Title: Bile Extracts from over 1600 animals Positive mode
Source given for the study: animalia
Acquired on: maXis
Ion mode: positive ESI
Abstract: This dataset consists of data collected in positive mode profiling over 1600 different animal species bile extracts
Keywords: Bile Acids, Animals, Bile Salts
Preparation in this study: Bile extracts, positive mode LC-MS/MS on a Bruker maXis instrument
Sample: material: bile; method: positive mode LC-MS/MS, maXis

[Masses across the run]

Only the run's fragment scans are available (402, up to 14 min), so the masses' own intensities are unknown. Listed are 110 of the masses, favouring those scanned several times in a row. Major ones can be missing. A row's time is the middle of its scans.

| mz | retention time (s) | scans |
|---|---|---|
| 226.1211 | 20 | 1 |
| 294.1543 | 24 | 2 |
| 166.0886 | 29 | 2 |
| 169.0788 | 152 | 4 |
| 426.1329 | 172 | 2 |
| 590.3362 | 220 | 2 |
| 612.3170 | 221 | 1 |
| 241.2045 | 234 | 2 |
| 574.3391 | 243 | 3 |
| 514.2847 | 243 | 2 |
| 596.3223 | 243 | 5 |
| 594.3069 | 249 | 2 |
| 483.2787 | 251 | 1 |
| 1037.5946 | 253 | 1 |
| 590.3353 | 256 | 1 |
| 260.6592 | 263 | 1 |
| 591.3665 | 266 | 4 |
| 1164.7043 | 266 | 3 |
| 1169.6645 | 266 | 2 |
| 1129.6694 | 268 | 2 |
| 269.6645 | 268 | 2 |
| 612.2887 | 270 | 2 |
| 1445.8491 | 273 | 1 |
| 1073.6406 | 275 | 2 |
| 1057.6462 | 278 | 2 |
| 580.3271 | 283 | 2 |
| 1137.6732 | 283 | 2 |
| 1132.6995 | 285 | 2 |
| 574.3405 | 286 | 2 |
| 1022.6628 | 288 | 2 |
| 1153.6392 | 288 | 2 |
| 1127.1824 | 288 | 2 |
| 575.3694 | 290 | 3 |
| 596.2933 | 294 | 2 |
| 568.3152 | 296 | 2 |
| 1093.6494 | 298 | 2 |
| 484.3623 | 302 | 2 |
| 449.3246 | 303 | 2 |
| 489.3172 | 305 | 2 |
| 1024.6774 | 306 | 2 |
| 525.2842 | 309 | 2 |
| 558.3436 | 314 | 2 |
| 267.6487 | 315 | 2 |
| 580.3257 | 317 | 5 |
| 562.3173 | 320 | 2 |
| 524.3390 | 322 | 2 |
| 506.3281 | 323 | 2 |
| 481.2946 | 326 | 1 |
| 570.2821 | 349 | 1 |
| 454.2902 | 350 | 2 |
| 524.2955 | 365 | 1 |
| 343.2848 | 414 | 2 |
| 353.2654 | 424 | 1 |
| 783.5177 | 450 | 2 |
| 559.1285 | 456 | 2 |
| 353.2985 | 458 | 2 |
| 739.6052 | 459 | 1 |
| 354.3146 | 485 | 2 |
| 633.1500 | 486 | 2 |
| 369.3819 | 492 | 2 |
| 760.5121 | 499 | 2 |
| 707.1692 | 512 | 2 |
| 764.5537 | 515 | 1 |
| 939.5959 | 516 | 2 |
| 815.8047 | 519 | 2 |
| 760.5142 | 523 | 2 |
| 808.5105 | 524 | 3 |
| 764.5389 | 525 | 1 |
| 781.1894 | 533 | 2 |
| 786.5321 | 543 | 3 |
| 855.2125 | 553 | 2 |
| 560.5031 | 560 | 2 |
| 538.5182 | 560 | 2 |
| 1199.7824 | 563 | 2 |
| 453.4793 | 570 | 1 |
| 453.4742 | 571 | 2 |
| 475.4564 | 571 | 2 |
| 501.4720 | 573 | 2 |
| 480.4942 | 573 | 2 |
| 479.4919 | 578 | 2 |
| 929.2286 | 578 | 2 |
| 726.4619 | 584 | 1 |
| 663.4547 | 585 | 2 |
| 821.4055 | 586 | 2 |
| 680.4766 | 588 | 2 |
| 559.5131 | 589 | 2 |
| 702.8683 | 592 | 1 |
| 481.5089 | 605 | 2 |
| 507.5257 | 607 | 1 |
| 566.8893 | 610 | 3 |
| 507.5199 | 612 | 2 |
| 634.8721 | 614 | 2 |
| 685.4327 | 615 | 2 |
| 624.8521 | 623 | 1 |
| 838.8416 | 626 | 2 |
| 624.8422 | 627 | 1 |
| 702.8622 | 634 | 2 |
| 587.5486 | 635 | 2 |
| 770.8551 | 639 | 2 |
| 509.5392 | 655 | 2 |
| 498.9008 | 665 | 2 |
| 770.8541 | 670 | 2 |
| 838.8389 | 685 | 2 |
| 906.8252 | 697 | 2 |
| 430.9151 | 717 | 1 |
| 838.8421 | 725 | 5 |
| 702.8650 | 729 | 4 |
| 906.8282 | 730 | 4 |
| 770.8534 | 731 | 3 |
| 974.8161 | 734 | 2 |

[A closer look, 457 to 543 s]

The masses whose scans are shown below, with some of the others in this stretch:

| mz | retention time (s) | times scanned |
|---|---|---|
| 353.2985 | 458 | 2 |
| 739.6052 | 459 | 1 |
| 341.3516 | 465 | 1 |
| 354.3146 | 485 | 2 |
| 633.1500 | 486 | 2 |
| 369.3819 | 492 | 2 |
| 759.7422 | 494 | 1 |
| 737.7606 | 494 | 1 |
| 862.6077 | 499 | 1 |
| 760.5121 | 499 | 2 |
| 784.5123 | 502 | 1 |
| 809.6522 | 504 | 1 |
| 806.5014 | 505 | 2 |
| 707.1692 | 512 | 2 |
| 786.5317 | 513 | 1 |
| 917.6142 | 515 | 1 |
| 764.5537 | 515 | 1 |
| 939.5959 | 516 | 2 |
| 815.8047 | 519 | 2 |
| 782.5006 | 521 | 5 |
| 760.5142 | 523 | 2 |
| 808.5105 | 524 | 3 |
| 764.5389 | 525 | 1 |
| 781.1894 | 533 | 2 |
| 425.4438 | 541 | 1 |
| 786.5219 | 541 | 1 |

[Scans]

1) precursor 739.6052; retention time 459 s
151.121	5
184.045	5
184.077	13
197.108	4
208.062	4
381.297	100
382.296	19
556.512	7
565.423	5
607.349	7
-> Composition C42H84NaO8+; not identified further. This scan alone may not settle the call. (p = 0.93)

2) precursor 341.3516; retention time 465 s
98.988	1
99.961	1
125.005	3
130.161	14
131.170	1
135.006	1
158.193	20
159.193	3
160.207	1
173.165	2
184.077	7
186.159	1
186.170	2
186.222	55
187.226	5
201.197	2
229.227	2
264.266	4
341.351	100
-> Best ion formula, uncertain: C21H45N2O+. (p = 0.72). Likely class: Organic carbonic acids and derivatives. This scan alone may not settle the call.
Peak formulas, by exact mass:
- 186.222 C12H28N+
- 201.197 C11H25N2O+
- 264.266 C18H34N+
- 341.351 C21H45N2O+ (precursor)
Ranked candidates for C21H44N2O [M+H]+:
- 1-dodecyl-3-octylurea, CCCCCCCCCCCCNC(=O)NCCCCCCCC (0.16)
- not listed (0.84)

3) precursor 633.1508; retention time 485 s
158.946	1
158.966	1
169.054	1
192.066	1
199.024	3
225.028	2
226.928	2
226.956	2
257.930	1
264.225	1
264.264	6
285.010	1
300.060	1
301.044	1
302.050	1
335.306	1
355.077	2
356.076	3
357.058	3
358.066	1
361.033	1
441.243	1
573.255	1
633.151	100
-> Reads as siloxane background ion. This scan alone may not settle the call. (p = 0.93)

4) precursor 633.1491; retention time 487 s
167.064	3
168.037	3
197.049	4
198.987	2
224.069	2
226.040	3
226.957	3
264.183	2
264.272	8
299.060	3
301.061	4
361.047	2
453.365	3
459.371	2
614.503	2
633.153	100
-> Reads as siloxane background ion. This scan alone may not settle the call. (p = 0.93)

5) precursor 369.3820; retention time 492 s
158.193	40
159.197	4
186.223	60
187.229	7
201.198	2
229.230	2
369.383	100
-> Composition C23H49N2O+; not identified further. This scan alone may not settle the call.

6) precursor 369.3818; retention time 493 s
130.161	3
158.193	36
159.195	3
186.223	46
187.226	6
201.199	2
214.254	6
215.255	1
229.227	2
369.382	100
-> [M+H]+ of C23H48N2O; a weak lead is 1-decyl-3-dodecylurea, CCCCCCCCCCCCNC(=O)NCCCCCCCCCC or something close to it. (p = 0.59). Likely class: Organic carbonic acids and derivatives. This scan alone may not settle the call.
Peak formulas, by exact mass:
- 186.223 C12H28N+
- 214.254 C14H32N+
- 229.227 C13H29N2O+
- 369.382 C23H49N2O+ (precursor)

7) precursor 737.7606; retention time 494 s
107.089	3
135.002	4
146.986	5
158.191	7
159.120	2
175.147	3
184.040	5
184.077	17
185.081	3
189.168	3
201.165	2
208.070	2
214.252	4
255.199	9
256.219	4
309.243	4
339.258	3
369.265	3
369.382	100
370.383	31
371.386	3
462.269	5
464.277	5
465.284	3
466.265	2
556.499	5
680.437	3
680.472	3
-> Elutes with scan 6, and together they fit one molecule, C23H48N2O, as [M+H]+ there and [2M+H]+ here. That would make the ion C46H97N4O2+.
Peak formulas, by exact mass:
- 158.191 C10H24N+
- 369.382 C23H49N2O+

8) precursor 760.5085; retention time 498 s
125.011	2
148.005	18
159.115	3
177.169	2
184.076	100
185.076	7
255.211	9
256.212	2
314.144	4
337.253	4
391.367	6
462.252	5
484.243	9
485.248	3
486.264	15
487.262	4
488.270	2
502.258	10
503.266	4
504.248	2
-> Probably PS 34:2, C40H74NO10P, as [M+H]+. This scan alone may not settle the call. (p = 0.71).
Peak formulas, by exact mass:
- 184.076 C12H10NO+
- 255.211 C19H27+
- 486.264 C24H41NO7P+
- 502.258 C24H41NO8P+

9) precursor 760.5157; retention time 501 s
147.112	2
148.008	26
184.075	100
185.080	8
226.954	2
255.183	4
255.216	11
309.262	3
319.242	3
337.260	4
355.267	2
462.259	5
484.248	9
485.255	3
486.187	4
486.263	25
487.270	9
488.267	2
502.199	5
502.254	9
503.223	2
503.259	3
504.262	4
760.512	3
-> Probably PS 34:2, C40H74NO10P, as [M+H]+. This scan alone may not settle the call. (p = 0.70).
Peak formulas, by exact mass:
- 184.075 C12H10NO+
- 462.259 C22H41NO7P+
- 486.263 C24H41NO7P+
- 502.254 C24H41NO8P+
- 760.512 C40H75NO10P+ (precursor)

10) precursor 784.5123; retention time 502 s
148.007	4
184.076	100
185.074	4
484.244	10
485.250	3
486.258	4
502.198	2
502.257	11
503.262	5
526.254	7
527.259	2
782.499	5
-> C42H75NO10P+; most likely C42H74NO10P as [M+H]+. No structure assigned. (p = 0.93). Likely class: Glycerophospholipids.
Peak formulas, by exact mass:
- 184.076 C12H10NO+
- 484.244 C24H39NO7P+
- 502.257 C24H41NO8P+
- 526.254 C26H41NO8P+

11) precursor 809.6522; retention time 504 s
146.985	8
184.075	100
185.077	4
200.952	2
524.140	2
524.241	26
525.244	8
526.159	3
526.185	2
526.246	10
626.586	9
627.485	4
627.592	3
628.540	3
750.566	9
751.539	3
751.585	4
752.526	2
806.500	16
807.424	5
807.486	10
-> C47H90N2O6P+; most likely C47H89N2O6P as [M+H]+. No structure assigned. (p = 0.76).
Peak formulas, by exact mass:
- 146.985 C4H4O4P+
- 184.075 C12H10NO+
- 626.586 C42H76NO2+

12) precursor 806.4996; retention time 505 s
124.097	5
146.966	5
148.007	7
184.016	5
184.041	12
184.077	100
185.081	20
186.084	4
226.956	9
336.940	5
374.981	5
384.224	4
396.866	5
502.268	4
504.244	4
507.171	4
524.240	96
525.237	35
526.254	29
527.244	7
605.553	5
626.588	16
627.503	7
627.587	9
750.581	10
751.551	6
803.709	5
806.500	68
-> Best ion formula, uncertain: C42H74NNaO10P+. This ion alone may not settle the call. (p = 0.84).
Peak formulas, by exact mass:
- 184.077 C12H10NO+
- 226.956 C2H5NaO9P+
- 527.244 C26H40O9P+
- 605.553 C39H73O4+
- 806.500 C42H74NNaO10P+ (precursor)

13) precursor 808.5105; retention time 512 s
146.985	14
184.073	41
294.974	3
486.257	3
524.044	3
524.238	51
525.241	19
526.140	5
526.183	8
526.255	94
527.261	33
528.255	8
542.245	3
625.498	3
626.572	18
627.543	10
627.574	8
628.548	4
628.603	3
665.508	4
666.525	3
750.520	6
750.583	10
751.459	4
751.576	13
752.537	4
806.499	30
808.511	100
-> Best ion formula, uncertain: C44H75NO10P+. (p = 0.59). Likely class: Glycerophospholipids.
Peak formulas, by exact mass:
- 146.985 C4H4O4P+
- 184.073 C5H15NO4P+
- 524.238 C26H39NO8P+
- 526.183 C24H33NO10P+
- 526.255 C26H41NO8P+
- 751.459 C41H68O10P+
- 808.511 C44H75NO10P+ (precursor)

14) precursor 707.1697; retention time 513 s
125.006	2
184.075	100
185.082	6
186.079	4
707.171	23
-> Reads as siloxane background ion. This scan alone may not settle the call. (p = 0.93)

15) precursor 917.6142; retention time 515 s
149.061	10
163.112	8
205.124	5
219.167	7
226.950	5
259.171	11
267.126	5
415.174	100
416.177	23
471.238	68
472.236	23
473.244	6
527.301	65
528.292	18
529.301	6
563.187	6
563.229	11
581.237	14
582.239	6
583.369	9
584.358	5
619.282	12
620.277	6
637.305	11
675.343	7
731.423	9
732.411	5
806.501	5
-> [M+H]+ of C56H84O10; best candidate, uncertain: CC(C)(C)c1cc(CCC(=O)OCC(CO)(COC(=O)CCc2cc(C(C)(C)C)c(O)c(C(C)(C)C)c2)COC(=O)CCc2cc(C(C)(C)C)c(O)c(C(C)(C)C)c2)cc(C(C)(C)C)c1O. This scan alone may not settle the call. (p = 0.68).
Peak formulas, by exact mass:
- 149.061 C9H9O2+
- 163.112 C11H15O+
- 259.171 C17H23O2+
- 415.174 C23H27O7+
- 471.238 C27H35O7+
- 527.301 C31H43O7+
- 529.301 C27H45O10+
- 563.229 C32H35O9+
- 581.237 C32H37O10+
- 637.305 C36H45O10+
Ranked candidates for C56H84O10 [M+H]+:
- CC(C)(C)c1cc(CCC(=O)OCC(CO)(COC(=O)CCc2cc(C(C)(C)C)c(O)c(C(C)(C)C)c2)COC(=O)CCc2cc(C(C)(C)C)c(O)c(C(C)(C)C)c2)cc(C(C)(C)C)c1O (0.68)
- not listed (0.32)

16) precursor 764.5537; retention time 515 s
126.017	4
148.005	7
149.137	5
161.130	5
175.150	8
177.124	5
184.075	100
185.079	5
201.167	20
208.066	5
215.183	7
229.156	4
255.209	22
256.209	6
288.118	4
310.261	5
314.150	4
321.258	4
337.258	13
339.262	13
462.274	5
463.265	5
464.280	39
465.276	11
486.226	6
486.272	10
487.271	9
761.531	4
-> [M+H]+ of PC O-36:6, C44H78NO7P (rule-based lipid annotation). Sum composition; the individual chains are not resolved.
Peak formulas, by exact mass:
- 126.017 C5H4NO3+
- 184.075 C12H10NO+
- 255.209 C19H27+
- 288.118 C9H23NO7P+
- 314.150 C15H25NO4P+
- 339.262 C17H40O4P+
- 462.274 C26H41NO4P+
- 464.280 C22H43NO7P+
- 465.276 C26H42O5P+

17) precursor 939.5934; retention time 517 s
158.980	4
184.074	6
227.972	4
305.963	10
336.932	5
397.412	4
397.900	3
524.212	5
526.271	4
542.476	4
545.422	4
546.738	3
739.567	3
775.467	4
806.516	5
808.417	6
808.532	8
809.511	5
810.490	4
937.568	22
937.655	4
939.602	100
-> Comes out with scan 15, and the two masses fit one molecule, C56H84O10, as [M+H]+ there and [M+Na]+ here. Going by this scan only: Best ion formula, uncertain: C51H88O13P+. This scan alone may not settle the call.

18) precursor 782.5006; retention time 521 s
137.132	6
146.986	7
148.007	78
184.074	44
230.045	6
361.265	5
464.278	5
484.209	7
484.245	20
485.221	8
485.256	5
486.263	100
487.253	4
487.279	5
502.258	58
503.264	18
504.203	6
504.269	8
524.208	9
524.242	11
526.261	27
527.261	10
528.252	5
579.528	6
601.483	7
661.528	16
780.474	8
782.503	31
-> Tentatively the lipid PS 34:2 (C40H74NO10P, [M+Na]+). This ion alone may not settle the call. (p = 0.66).
Peak formulas, by exact mass:
- 137.132 C10H17+
- 230.045 C12H8NO4+
- 484.209 C21H36NNaO8P+

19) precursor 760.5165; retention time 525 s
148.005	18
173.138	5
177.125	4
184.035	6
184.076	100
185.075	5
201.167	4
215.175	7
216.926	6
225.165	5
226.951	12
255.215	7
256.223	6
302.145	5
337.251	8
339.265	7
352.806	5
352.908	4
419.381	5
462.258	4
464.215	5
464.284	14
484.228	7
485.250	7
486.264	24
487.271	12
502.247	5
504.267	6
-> Comes out with scan 18, and together they fit one molecule, C40H74NO10P, as [M+Na]+ there and [M+H]+ here. Probably PS 34:2, C40H74NO10P, as [M+H]+. This scan alone may not settle the call. (p = 0.77).
Peak formulas, by exact mass:
- 177.125 C12H17O+
- 184.035 C4H11NO5P+
- 184.076 C12H10NO+
- 225.165 C17H21+
- 484.228 C20H39NO10P+
- 485.250 C21H42O10P+
- 486.264 C24H41NO7P+
- 504.267 C24H43NO8P+

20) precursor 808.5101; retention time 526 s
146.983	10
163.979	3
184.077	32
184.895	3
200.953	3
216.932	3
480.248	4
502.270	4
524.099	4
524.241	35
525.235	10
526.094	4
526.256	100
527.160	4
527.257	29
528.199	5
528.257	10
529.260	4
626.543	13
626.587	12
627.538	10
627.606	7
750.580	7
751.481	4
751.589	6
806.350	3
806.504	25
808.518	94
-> Probably PC 36:7;O2, C44H74NO10P, as [M+H]+. This scan alone may not settle the call. (p = 0.70).
Peak formulas, by exact mass:
- 146.983 C4H4O4P+
- 184.077 C12H10NO+
- 480.248 C25H39NO6P+
- 524.241 C26H39NO8P+
- 526.256 C26H41NO8P+
- 528.199 C24H35NO10P+
- 627.538 C41H71O4+
- 808.518 C44H75NO10P+ (precursor)

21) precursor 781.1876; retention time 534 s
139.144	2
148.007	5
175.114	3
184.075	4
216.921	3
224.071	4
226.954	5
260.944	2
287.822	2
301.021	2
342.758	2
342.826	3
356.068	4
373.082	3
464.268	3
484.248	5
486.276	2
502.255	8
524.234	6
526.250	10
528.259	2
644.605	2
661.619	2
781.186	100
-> Reads as siloxane background ion. This scan alone may not settle the call. (p = 0.93)

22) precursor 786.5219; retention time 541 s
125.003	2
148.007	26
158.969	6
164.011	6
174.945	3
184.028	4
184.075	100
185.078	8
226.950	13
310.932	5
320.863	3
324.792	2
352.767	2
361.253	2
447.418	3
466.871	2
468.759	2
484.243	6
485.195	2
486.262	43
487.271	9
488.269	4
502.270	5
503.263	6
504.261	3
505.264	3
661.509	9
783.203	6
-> Best ion formula, uncertain: C40H78NNaO10P+. This ion alone may not settle the call. (p = 0.62).
Peak formulas, by exact mass:
- 184.075 C12H10NO+
- 484.243 C22H40NNaO7P+
- 661.509 C35H75NaO7P+

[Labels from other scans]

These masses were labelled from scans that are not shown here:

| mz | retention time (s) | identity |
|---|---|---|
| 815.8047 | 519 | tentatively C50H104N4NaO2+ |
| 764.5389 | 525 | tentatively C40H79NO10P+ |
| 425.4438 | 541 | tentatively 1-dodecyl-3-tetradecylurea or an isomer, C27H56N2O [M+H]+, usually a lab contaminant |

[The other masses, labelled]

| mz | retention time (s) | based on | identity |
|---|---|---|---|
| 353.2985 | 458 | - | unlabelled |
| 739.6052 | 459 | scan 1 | probably C42H84NaO8+ |
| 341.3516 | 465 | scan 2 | tentatively C21H45N2O+ |
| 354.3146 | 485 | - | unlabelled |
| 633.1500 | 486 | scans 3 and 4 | probably a siloxane background ion |
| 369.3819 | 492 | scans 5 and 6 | tentatively 1-decyl-3-dodecylurea or an isomer, C23H48N2O [M+H]+, usually a lab contaminant |
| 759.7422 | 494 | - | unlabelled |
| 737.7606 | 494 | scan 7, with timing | probably [2M+H]+ of the molecule that gives 369.3819 (tentatively 1-decyl-3-dodecylurea or an isomer), usually a lab contaminant |
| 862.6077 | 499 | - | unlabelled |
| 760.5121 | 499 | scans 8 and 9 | likely PS 34:2, C40H74NO10P [M+H]+ |
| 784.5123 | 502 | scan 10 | probably C42H74NO10P [M+H]+ |
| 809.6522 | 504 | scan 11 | probably C47H89N2O6P [M+H]+ |
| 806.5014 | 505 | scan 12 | tentatively C42H74NNaO10P+ |
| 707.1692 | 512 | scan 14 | probably a siloxane background ion |
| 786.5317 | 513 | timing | probably [M+Na]+ of the molecule that gives 764.5537 (PC O-36:6) |
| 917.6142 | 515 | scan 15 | tentatively CC(C)(C)c1cc(CCC(=O)OCC(CO)(COC(=O)CCc2cc(C(C)(C)C)c(O)c(C(C)(C)C)c2)COC(=O)CCc2cc(C(C)(C)C)c(O)c(C(C)(C)C)c2)cc(C(C)(C)C)c1O, C56H84O10 [M+H]+, usually a lab contaminant |
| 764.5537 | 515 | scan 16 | PC O-36:6, C44H78NO7P [M+H]+ |
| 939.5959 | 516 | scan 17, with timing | tentatively C51H88O13P+, though it may just be [M+Na]+ of the molecule that gives 917.6142 (C56H84O10), usually a lab contaminant |
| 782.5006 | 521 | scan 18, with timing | probably [M+Na]+ of the molecule that gives 760.5142 (likely PS 34:2) |
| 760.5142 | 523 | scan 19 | likely PS 34:2, C40H74NO10P [M+H]+ |
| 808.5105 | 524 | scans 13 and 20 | likely PC 36:7;O2, C44H74NO10P [M+H]+ |
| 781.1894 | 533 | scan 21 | probably a siloxane background ion |
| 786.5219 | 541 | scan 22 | tentatively C40H78NNaO10P+ |

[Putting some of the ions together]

- At 492 s, 2 masses probably come from one molecule, tentatively 1-decyl-3-dodecylurea or an isomer (C23H48N2O), usually a lab contaminant: 369.3819 [M+H]+ and 737.7606 [2M+H]+.
- At 515 s, 2 masses probably come from one molecule, PC O-36:6 (C44H78NO7P): 764.5537 [M+H]+ and 786.5317 [M+Na]+.
- At 523 s, 2 masses probably come from one molecule, likely PS 34:2 (C40H74NO10P): 760.5142 [M+H]+ and 782.5006 [M+Na]+.